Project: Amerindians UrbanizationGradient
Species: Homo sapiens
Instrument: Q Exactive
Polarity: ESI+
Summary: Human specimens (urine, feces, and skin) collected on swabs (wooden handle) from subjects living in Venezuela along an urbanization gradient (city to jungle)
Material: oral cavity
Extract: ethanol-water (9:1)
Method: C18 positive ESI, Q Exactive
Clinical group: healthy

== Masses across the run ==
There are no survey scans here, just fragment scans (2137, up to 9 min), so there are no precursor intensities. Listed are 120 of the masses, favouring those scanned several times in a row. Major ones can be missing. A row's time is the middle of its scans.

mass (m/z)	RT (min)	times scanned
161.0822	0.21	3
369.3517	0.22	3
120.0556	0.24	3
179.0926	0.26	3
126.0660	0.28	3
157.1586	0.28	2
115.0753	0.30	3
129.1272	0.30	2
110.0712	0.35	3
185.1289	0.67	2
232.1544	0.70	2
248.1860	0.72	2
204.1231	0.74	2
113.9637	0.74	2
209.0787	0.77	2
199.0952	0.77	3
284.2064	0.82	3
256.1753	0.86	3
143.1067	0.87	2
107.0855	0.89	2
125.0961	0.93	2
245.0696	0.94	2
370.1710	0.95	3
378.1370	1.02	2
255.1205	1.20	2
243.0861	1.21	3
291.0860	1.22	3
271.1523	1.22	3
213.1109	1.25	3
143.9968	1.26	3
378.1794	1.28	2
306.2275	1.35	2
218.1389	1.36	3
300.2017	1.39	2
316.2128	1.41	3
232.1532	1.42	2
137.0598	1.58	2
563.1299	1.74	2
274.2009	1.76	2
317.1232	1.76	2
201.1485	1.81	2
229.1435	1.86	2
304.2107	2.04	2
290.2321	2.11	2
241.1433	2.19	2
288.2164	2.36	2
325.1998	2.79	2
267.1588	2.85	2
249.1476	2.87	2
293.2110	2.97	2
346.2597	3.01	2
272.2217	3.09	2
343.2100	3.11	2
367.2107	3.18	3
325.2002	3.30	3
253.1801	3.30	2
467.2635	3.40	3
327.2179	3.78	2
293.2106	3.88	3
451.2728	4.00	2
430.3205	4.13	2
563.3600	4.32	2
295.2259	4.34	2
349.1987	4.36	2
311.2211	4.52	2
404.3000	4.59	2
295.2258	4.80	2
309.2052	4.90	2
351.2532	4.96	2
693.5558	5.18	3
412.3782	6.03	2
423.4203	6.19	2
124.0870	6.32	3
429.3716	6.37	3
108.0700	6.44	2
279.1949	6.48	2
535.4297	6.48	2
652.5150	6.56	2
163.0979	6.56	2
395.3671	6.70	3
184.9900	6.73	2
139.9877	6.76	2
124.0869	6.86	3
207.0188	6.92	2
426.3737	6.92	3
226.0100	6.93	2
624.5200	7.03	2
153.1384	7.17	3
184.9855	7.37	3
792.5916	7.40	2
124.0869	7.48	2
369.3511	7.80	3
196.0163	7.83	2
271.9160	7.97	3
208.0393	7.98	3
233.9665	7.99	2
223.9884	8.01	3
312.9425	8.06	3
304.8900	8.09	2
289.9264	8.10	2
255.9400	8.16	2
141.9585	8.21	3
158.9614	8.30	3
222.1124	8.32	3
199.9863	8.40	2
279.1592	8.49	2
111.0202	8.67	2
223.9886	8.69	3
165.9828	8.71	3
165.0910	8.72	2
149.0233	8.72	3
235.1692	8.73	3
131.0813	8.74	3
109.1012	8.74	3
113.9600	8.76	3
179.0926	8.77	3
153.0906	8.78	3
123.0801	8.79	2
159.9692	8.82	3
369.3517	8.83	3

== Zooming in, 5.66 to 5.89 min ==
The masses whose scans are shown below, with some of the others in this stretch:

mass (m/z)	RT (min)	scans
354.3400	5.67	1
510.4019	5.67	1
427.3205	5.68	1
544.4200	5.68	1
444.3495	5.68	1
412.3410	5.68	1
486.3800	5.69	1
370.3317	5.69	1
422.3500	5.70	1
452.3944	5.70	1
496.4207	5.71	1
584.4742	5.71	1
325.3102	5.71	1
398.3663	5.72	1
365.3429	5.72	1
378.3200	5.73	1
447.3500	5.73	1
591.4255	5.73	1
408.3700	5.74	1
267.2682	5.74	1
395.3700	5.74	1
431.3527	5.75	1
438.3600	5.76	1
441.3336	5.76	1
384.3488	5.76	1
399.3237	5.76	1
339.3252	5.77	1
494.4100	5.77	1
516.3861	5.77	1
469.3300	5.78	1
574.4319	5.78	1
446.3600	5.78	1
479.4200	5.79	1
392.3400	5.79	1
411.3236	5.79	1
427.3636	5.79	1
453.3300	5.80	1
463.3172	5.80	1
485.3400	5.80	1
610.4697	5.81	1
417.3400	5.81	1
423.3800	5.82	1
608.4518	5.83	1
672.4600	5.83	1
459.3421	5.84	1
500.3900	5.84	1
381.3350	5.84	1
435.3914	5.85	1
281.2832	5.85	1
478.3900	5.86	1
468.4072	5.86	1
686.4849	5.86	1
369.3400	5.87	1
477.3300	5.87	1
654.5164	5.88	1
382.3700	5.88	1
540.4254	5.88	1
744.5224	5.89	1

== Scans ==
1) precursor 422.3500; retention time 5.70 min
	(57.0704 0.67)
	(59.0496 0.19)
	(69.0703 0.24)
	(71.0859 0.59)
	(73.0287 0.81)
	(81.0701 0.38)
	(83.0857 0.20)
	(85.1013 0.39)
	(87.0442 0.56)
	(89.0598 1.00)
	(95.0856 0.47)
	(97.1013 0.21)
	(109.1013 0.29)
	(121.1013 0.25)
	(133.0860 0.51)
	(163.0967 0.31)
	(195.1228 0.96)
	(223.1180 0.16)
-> Likely formula C22H44O6 ([M+NH4]+, ion C22H48NO6+). A better scan would help confirm this.
Structure candidates for C22H44O6 [M+NH4]+, most likely first: CCCCCCCCCCCCCOCCOCCOCCOCCOC=O (in silico): 15%; something else: 85%
Peak formulas, by exact mass: 223.1180 C9H19O6+; 195.1228 C8H19O5+; 163.0967 C7H15O4+; 109.1013 C8H13+; 97.1013 C7H13+; 95.0856 C7H11+; 87.0442 C4H7O2+; 85.1013 C6H13+; 83.0857 C6H11+; 81.0701 C6H9+; 73.0287 C3H5O2+; 71.0859 C5H11+; 69.0703 C5H9+; 59.0496 C3H7O+; 57.0704 C4H9+

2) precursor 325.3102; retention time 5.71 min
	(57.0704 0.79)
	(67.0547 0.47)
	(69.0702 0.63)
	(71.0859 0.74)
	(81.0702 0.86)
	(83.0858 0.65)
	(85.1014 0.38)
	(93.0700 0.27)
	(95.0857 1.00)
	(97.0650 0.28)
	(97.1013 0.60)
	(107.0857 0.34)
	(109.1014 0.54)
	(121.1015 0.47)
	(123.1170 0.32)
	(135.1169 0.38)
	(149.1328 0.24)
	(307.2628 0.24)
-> Likely the lipid FA 21:1 (C21H40O2, [M+H]+).
Peak formulas, by exact mass: 149.1328 C11H17+; 123.1170 C9H15+; 109.1014 C8H13+; 107.0857 C8H11+; 97.1013 C7H13+; 97.0650 C6H9O+; 95.0857 C7H11+; 93.0700 C7H9+; 85.1014 C6H13+; 83.0858 C6H11+; 81.0702 C6H9+; 71.0859 C5H11+; 69.0702 C5H9+; 67.0547 C5H7+; 57.0704 C4H9+

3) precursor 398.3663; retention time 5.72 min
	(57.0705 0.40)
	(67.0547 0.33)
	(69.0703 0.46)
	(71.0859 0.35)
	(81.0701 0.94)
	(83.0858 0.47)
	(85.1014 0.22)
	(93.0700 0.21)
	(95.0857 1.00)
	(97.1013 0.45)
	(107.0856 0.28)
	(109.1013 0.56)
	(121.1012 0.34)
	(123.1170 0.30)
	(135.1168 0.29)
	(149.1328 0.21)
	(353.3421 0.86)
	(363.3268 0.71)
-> Small ions: 149.1328 C11H17+, 123.1170 C9H15+, 109.1013 C8H13+, 107.0856 C8H11+, 97.1013 C7H13+, 95.0857 C7H11+, 93.0700 C7H9+, 85.1014 C6H13+, 83.0858 C6H11+, 81.0701 C6H9+, 71.0859 C5H11+, 69.0703 C5H9+, 67.0547 C5H7+, 57.0705 C4H9+.

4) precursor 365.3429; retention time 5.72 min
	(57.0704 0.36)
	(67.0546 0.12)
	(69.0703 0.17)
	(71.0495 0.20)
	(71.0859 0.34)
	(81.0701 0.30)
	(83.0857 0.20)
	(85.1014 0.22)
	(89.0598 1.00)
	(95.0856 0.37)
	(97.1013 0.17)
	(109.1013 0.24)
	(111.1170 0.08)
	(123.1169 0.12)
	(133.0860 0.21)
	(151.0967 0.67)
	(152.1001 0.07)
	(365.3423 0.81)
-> Tentative composition C24H45O2+.
Peak formulas, by exact mass: 365.3423 C24H45O2+ (precursor); 123.1169 C9H15+; 111.1170 C8H15+; 109.1013 C8H13+; 97.1013 C7H13+; 95.0856 C7H11+; 85.1014 C6H13+; 83.0857 C6H11+; 81.0701 C6H9+; 71.0859 C5H11+; 71.0495 C4H7O+; 69.0703 C5H9+; 67.0546 C5H7+; 57.0704 C4H9+

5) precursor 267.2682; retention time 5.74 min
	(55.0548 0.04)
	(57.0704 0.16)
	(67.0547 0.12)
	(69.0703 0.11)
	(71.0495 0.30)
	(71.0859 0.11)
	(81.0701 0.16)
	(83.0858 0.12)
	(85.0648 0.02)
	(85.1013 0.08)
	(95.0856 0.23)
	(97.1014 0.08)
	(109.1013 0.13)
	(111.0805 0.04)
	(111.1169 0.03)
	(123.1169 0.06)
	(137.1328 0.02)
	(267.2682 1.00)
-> Tentatively the lipid FOH 18:2 (C18H34O, [M+H]+).
Peak formulas, by exact mass: 267.2682 C18H35O+ (precursor); 137.1328 C10H17+; 123.1169 C9H15+; 111.1169 C8H15+; 111.0805 C7H11O+; 109.1013 C8H13+; 97.1014 C7H13+; 95.0856 C7H11+; 85.1013 C6H13+; 85.0648 C5H9O+; 83.0858 C6H11+; 81.0701 C6H9+; 71.0859 C5H11+; 71.0495 C4H7O+; 69.0703 C5H9+; 67.0547 C5H7+; 57.0704 C4H9+; 55.0548 C4H7+

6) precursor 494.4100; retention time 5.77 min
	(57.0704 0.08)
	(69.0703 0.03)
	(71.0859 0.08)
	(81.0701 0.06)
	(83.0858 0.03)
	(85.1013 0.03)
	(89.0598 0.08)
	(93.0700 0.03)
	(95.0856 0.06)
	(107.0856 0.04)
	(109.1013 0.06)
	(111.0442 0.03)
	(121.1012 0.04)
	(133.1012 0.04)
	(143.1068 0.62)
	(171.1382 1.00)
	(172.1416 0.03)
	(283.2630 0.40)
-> Small ions: 143.1068 C8H15O2+, 109.1013 C8H13+, 95.0856 C7H11+, 89.0598 C4H9O2+, 81.0701 C6H9+, 71.0859 C5H11+, 57.0704 C4H9+. Tentative formulas, best first: C30H57NO2P+ 0.10.

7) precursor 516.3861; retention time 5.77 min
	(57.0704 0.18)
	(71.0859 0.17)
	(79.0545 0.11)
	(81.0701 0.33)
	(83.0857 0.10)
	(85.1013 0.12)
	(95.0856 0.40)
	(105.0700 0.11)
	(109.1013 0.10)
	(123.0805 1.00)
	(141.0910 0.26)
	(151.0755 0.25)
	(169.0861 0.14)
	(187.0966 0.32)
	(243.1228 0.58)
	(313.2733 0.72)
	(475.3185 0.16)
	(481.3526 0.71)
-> Tentative composition C28H54NO7+.
Peak formulas, by exact mass: 481.3526 C28H49O6+ (H2O + NH3 lost); 313.2733 C19H37O3+; 243.1228 C12H19O5+; 187.0966 C9H15O4+; 169.0861 C9H13O3+; 151.0755 C9H11O2+; 141.0910 C8H13O2+; 123.0805 C8H11O+; 109.1013 C8H13+; 105.0700 C8H9+; 95.0856 C7H11+; 85.1013 C6H13+; 83.0857 C6H11+; 81.0701 C6H9+; 79.0545 C6H7+; 71.0859 C5H11+; 57.0704 C4H9+

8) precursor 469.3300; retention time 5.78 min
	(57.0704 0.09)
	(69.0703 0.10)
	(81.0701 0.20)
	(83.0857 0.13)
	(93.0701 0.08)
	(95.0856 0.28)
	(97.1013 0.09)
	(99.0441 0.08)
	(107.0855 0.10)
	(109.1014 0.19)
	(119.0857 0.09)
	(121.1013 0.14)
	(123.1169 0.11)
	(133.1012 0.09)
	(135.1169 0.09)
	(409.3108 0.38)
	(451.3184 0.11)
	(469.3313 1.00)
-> Tentative composition C28H46NaO4+.
Peak formulas, by exact mass: 469.3313 C28H46NaO4+ (precursor); 451.3184 C28H44NaO3+ (H2O lost); 409.3108 C28H41O2+; 123.1169 C9H15+; 119.0857 C9H11+; 109.1014 C8H13+; 107.0855 C8H11+; 99.0441 C5H7O2+; 97.1013 C7H13+; 95.0856 C7H11+; 93.0701 C7H9+; 83.0857 C6H11+; 81.0701 C6H9+; 69.0703 C5H9+; 57.0704 C4H9+

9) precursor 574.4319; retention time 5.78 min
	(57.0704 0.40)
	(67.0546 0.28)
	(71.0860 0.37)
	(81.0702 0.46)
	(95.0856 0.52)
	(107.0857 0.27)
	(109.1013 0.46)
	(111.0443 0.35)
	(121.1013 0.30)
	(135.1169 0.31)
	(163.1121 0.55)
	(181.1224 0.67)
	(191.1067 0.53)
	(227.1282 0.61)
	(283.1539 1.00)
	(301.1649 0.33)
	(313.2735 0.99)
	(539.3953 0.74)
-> Tentative composition C31H60NO8+.
Peak formulas, by exact mass: 539.3953 C31H55O7+ (H2O + NH3 lost); 313.2735 C19H37O3+; 301.1649 C15H25O6+; 283.1539 C15H23O5+; 227.1282 C12H19O4+; 191.1067 C12H15O2+; 181.1224 C11H17O2+; 163.1121 C11H15O+; 111.0443 C6H7O2+; 109.1013 C8H13+; 107.0857 C8H11+; 95.0856 C7H11+; 81.0702 C6H9+; 71.0860 C5H11+; 67.0546 C5H7+; 57.0704 C4H9+

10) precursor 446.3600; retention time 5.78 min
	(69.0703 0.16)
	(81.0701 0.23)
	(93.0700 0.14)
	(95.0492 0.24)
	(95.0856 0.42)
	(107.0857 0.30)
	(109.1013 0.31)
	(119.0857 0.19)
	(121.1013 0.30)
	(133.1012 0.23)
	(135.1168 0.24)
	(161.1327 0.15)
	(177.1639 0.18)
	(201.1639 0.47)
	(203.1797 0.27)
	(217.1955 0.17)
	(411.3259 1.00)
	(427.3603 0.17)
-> Small ions: 161.1327 C12H17+, 119.0857 C9H11+, 109.1013 C8H13+, 107.0857 C8H11+, 95.0856 C7H11+, 93.0700 C7H9+, 81.0701 C6H9+, 69.0703 C5H9+.

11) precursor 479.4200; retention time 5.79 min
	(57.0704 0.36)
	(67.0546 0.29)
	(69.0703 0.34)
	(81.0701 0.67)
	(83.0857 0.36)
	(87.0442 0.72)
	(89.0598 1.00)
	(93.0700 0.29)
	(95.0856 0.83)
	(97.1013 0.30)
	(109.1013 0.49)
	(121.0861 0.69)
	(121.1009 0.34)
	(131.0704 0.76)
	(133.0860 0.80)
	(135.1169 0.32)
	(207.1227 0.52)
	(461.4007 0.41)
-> Likely formula C29H54N2O3 ([M+H]+, ion C29H55N2O3+). Class: Fatty Acyls. A better scan would help confirm this.
Peak formulas, by exact mass: 131.0704 C6H11O3+; 109.1013 C8H13+; 97.1013 C7H13+; 95.0856 C7H11+; 93.0700 C7H9+; 87.0442 C4H7O2+; 83.0857 C6H11+; 81.0701 C6H9+; 69.0703 C5H9+; 67.0546 C5H7+; 57.0704 C4H9+

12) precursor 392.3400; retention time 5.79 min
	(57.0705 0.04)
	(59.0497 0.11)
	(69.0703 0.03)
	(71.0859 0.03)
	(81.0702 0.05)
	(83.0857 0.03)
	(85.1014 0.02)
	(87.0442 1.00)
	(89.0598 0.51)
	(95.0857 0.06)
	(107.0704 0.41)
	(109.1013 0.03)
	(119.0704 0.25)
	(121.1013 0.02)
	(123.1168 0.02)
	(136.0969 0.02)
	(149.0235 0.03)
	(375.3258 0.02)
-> Tentative composition C21H46NO5+.
Structure candidates for C21H42O5 [M+NH4]+, most likely first: 2-[2-(2-tridecoxyethoxy)ethoxy]ethyl acetate, CCCCCCCCCCCCCOCCOCCOCCOC(C)=O: 6%; CCCCCCCCCCCCCCCC(=O)OCOCCOCCO (in silico): 4%; something else: 90%
Peak formulas, by exact mass: 119.0704 C5H11O3+; 107.0704 C4H11O3+; 95.0857 C7H11+; 87.0442 C4H7O2+; 81.0702 C6H9+; 59.0497 C3H7O+

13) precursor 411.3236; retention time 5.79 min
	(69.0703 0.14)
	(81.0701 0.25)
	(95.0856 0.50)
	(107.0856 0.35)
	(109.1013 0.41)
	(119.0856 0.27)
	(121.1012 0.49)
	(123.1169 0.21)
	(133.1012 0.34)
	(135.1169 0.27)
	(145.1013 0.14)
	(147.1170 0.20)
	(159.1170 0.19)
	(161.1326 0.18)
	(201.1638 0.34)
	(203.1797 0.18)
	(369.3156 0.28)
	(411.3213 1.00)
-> Small ions: 161.1326 C12H17+, 159.1170 C12H15+, 147.1170 C11H15+, 145.1013 C11H13+, 123.1169 C9H15+, 119.0856 C9H11+, 109.1013 C8H13+, 107.0856 C8H11+, 95.0856 C7H11+, 81.0701 C6H9+, 69.0703 C5H9+. Tentative formulas, best first: C28H43O2+ 0.43; C26H44NaO2+ 0.20.

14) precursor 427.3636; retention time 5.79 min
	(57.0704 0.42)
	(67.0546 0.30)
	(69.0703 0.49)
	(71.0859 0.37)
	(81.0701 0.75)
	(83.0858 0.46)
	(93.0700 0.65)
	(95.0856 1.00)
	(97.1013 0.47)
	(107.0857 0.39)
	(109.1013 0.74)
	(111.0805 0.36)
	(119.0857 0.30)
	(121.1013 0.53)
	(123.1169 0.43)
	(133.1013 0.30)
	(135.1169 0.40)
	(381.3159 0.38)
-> Small ions: 123.1169 C9H15+, 119.0857 C9H11+, 109.1013 C8H13+, 107.0857 C8H11+, 97.1013 C7H13+, 95.0856 C7H11+, 93.0700 C7H9+, 83.0858 C6H11+, 81.0701 C6H9+, 71.0859 C5H11+, 69.0703 C5H9+, 67.0546 C5H7+, 57.0704 C4H9+. Tentative formulas, best first: C23H47N4O3+ 0.28.

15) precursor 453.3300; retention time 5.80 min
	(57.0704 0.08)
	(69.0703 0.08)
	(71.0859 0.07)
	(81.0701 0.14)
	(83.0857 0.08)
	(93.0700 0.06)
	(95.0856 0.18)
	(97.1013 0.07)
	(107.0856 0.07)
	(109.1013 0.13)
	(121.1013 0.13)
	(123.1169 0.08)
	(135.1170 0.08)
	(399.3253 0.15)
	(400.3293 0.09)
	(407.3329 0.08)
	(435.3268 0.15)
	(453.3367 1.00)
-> Small ions: 123.1169 C9H15+, 109.1013 C8H13+, 107.0856 C8H11+, 97.1013 C7H13+, 95.0856 C7H11+, 93.0700 C7H9+, 83.0857 C6H11+, 81.0701 C6H9+, 71.0859 C5H11+, 69.0703 C5H9+, 57.0704 C4H9+.

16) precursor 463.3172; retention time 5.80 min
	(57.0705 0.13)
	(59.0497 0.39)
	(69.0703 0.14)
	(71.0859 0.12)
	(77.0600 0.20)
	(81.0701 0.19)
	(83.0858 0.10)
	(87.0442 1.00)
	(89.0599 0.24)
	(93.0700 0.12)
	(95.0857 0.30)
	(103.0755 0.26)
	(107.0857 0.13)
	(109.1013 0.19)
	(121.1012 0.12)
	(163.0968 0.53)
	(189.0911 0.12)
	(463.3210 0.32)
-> Likely formula C29H44O3 ([M+Na]+, ion C29H44NaO3+). This ion alone may not settle the call.
Peak formulas, by exact mass: 463.3210 C29H44NaO3+ (precursor); 189.0911 C12H13O2+; 109.1013 C8H13+; 107.0857 C8H11+; 103.0755 C5H11O2+; 95.0857 C7H11+; 93.0700 C7H9+; 87.0442 C4H7O2+; 83.0858 C6H11+; 81.0701 C6H9+; 77.0600 C3H9O2+; 71.0859 C5H11+; 69.0703 C5H9+; 59.0497 C3H7O+; 57.0705 C4H9+

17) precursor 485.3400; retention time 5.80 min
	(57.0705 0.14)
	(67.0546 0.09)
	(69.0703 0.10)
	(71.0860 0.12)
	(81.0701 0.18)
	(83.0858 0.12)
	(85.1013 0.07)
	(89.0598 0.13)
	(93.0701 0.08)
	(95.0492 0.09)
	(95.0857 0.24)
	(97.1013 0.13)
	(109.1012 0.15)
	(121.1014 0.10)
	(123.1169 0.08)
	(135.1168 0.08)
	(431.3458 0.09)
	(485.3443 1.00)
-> Small ions: 123.1169 C9H15+, 109.1012 C8H13+, 97.1013 C7H13+, 95.0857 C7H11+, 93.0701 C7H9+, 89.0598 C4H9O2+, 85.1013 C6H13+, 83.0858 C6H11+, 81.0701 C6H9+, 71.0860 C5H11+, 69.0703 C5H9+, 67.0546 C5H7+, 57.0705 C4H9+. Possible markers: 89.0598 (polyethylene glycol unit).

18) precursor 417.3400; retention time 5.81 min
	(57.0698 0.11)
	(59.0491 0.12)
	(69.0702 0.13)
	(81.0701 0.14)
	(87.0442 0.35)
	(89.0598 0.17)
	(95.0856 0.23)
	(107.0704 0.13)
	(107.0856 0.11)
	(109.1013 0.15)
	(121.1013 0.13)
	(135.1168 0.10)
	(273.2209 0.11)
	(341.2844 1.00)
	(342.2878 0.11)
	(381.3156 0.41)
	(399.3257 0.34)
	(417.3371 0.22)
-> Likely formula C23H42O5 ([M+NH4]+, ion C23H46NO5+). What was isolated is the M+1 isotope of that ion.

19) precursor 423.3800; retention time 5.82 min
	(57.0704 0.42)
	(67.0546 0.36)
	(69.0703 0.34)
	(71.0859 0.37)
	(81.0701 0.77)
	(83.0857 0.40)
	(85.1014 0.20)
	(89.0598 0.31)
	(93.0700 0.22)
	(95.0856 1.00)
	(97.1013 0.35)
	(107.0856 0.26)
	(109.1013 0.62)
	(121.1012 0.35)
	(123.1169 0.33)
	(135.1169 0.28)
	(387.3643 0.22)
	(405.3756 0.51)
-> Tentatively the lipid FA 27:2;O (C27H50O3, [M+H]+).
Peak formulas, by exact mass: 387.3643 C27H47O+ (2 H2O lost); 123.1169 C9H15+; 109.1013 C8H13+; 107.0856 C8H11+; 97.1013 C7H13+; 95.0856 C7H11+; 93.0700 C7H9+; 85.1014 C6H13+; 83.0857 C6H11+; 81.0701 C6H9+; 71.0859 C5H11+; 69.0703 C5H9+; 67.0546 C5H7+; 57.0704 C4H9+

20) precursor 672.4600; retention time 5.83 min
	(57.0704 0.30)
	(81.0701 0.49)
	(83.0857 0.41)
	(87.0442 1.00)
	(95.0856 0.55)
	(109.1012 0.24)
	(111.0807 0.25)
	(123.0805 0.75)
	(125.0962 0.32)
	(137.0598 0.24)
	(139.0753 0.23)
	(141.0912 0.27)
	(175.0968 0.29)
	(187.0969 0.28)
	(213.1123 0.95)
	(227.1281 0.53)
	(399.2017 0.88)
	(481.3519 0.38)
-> Tentative composition C34H68NNaO8P+. This ion alone may not settle the call.
Peak formulas, by exact mass: 227.1281 C12H19O4+; 213.1123 C11H17O4+; 187.0969 C9H15O4+; 175.0968 C8H15O4+; 141.0912 C8H13O2+; 139.0753 C8H11O2+; 137.0598 C8H9O2+; 125.0962 C8H13O+; 123.0805 C8H11O+; 111.0807 C7H11O+; 109.1012 C8H13+; 95.0856 C7H11+; 87.0442 C4H7O2+; 83.0857 C6H11+; 81.0701 C6H9+; 57.0704 C4H9+

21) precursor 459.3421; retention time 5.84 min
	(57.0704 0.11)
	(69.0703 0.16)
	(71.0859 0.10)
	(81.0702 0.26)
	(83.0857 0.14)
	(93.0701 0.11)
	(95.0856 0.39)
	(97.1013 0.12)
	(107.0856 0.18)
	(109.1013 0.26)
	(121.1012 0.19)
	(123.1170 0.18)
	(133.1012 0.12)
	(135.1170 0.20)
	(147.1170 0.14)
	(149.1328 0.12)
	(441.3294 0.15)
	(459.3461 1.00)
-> Small ions: 149.1328 C11H17+, 147.1170 C11H15+, 123.1170 C9H15+, 109.1013 C8H13+, 107.0856 C8H11+, 97.1013 C7H13+, 95.0856 C7H11+, 93.0701 C7H9+, 83.0857 C6H11+, 81.0702 C6H9+, 71.0859 C5H11+, 69.0703 C5H9+, 57.0704 C4H9+.

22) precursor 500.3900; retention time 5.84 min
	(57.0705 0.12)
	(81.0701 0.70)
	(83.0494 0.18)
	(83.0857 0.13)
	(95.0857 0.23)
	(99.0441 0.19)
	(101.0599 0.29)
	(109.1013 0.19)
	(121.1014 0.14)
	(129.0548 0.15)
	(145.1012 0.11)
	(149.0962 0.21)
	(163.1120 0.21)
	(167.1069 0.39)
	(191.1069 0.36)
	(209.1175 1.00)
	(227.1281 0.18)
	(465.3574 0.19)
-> Small ions: 163.1120 C11H15O+, 145.1012 C11H13+, 129.0548 C6H9O3+, 109.1013 C8H13+, 101.0599 C5H9O2+, 95.0857 C7H11+, 83.0857 C6H11+, 83.0494 C5H7O+, 81.0701 C6H9+, 57.0705 C4H9+.

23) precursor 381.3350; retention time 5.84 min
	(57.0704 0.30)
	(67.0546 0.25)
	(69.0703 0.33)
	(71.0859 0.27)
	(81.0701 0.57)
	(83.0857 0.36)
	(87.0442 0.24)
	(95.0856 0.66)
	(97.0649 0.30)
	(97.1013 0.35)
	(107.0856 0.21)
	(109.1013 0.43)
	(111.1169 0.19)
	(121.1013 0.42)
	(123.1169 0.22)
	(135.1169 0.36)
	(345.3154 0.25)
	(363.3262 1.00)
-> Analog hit: FA 18:2;O | [M+H]+ | delta +84.0939 | +C6H12. So [M+H]+ of C24H44O3. Most simply C6H12 more (longer chain), position undetermined. The scaffold is a hypothesis.
Peak formulas, by exact mass: 363.3262 C24H43O2+ (H2O lost); 345.3154 C24H41O+ (2 H2O lost); 123.1169 C9H15+; 111.1169 C8H15+; 109.1013 C8H13+; 107.0856 C8H11+; 97.1013 C7H13+; 97.0649 C6H9O+; 95.0856 C7H11+; 83.0857 C6H11+; 81.0701 C6H9+; 71.0859 C5H11+; 69.0703 C5H9+; 67.0546 C5H7+; 57.0704 C4H9+

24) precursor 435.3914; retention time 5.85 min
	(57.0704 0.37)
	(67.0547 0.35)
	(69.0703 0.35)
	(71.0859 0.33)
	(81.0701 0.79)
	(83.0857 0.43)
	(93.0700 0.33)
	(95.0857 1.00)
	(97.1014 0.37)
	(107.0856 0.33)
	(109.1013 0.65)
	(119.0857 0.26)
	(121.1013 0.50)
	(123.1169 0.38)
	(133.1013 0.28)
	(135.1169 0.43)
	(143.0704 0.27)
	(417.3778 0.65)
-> Small ions: 123.1169 C9H15+, 119.0857 C9H11+, 109.1013 C8H13+, 107.0856 C8H11+, 97.1014 C7H13+, 95.0857 C7H11+, 93.0700 C7H9+, 83.0857 C6H11+, 81.0701 C6H9+, 71.0859 C5H11+, 69.0703 C5H9+, 67.0547 C5H7+, 57.0704 C4H9+.

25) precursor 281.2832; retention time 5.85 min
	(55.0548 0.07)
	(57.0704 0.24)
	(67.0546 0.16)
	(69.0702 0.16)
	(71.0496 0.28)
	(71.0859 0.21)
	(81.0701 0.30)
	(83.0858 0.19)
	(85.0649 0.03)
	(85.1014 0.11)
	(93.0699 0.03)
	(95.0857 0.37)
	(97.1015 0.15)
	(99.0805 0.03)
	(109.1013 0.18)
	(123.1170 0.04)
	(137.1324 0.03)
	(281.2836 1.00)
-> Composition C19H37O+; not identified further.
Peak formulas, by exact mass: 281.2836 C19H37O+ (precursor); 137.1324 C10H17+; 123.1170 C9H15+; 109.1013 C8H13+; 99.0805 C6H11O+; 97.1015 C7H13+; 95.0857 C7H11+; 93.0699 C7H9+; 85.1014 C6H13+; 85.0649 C5H9O+; 83.0858 C6H11+; 81.0701 C6H9+; 71.0859 C5H11+; 71.0496 C4H7O+; 69.0702 C5H9+; 67.0546 C5H7+; 57.0704 C4H9+; 55.0548 C4H7+

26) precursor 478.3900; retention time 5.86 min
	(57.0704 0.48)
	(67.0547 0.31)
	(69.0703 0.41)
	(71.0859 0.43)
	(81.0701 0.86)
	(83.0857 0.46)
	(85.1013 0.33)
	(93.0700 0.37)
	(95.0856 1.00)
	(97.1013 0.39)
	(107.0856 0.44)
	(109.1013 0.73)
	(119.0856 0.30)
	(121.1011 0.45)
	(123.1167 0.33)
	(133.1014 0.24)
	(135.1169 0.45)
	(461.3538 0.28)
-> Likely formula C29H48O4 ([M+NH4]+, ion C29H52NO4+).
Peak formulas, by exact mass: 123.1167 C9H15+; 119.0856 C9H11+; 109.1013 C8H13+; 107.0856 C8H11+; 97.1013 C7H13+; 95.0856 C7H11+; 93.0700 C7H9+; 85.1013 C6H13+; 83.0857 C6H11+; 81.0701 C6H9+; 71.0859 C5H11+; 69.0703 C5H9+; 67.0547 C5H7+; 57.0704 C4H9+

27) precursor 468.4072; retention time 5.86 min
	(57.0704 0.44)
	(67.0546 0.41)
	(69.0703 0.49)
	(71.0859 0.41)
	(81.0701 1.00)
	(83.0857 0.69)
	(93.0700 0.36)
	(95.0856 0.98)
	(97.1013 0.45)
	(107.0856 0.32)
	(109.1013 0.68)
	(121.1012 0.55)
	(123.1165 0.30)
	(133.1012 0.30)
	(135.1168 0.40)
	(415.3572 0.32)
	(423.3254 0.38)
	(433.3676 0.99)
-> Tentative composition C28H54NO4+.
Peak formulas, by exact mass: 433.3676 C28H49O3+ (H2O + NH3 lost); 415.3572 C28H47O2+ (2 H2O + NH3 lost); 123.1165 C9H15+; 109.1013 C8H13+; 107.0856 C8H11+; 97.1013 C7H13+; 95.0856 C7H11+; 93.0700 C7H9+; 83.0857 C6H11+; 81.0701 C6H9+; 71.0859 C5H11+; 69.0703 C5H9+; 67.0546 C5H7+; 57.0704 C4H9+

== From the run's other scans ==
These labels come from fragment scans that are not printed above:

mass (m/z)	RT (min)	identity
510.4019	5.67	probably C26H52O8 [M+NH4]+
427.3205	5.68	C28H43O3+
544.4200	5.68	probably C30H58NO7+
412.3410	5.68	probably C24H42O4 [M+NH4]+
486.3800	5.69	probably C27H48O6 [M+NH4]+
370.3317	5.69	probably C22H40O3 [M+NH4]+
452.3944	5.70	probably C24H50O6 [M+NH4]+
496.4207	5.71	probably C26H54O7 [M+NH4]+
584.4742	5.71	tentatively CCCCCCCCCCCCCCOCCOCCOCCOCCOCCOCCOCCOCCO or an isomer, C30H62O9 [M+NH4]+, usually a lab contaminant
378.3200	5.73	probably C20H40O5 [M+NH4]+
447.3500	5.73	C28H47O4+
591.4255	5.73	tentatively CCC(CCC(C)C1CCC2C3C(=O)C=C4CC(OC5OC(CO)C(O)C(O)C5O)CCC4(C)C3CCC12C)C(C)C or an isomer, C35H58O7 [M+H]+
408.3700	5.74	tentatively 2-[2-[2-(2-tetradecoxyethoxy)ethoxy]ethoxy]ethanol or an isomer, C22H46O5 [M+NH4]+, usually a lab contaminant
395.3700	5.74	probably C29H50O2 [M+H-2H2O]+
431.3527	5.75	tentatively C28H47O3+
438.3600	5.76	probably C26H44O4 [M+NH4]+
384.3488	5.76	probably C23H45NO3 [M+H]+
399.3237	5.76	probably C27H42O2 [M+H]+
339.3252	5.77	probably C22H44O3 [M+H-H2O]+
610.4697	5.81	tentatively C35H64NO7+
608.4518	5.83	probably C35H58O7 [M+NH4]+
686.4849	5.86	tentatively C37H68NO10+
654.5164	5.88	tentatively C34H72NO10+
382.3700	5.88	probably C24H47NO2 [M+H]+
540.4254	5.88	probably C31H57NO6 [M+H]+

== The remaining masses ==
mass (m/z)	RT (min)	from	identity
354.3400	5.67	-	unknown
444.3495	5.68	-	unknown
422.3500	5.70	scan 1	probably C22H44O6 [M+NH4]+
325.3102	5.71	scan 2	likely FA 21:1, C21H40O2 [M+H]+
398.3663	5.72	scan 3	unknown
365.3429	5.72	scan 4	tentatively C24H45O2+
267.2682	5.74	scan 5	tentatively FOH 18:2, C18H34O [M+H]+
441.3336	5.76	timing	probably [M+H]+ of the molecule that gives 463.3172 (C29H44O3)
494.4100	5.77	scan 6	unknown
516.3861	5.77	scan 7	tentatively C28H54NO7+
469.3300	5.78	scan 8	tentatively C28H46NaO4+
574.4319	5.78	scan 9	tentatively C31H60NO8+
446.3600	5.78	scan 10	unknown
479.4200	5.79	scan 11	probably C29H54N2O3 [M+H]+
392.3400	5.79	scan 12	tentatively C21H46NO5+
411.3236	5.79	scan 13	unknown
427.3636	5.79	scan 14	unknown
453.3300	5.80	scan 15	unknown
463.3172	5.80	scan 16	probably C29H44O3 [M+Na]+
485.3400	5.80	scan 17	unknown
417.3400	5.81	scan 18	perhaps an isotope peak of C23H46NO5+
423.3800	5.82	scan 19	tentatively FA 27:2;O, C27H50O3 [M+H]+
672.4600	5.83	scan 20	tentatively C34H68NNaO8P+
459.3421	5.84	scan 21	unknown
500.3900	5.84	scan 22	unknown
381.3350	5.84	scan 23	probably C24H44O3 [M+H]+
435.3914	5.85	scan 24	unknown
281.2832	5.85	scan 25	C19H37O+
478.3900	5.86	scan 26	probably C29H48O4 [M+NH4]+
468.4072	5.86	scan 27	tentatively C28H54NO4+
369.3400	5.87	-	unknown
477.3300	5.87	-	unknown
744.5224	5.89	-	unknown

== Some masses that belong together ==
- At 5.80 min, 2 masses probably come from one molecule, C29H44O3: 463.3172 [M+Na]+ and 441.3336 [M+H]+.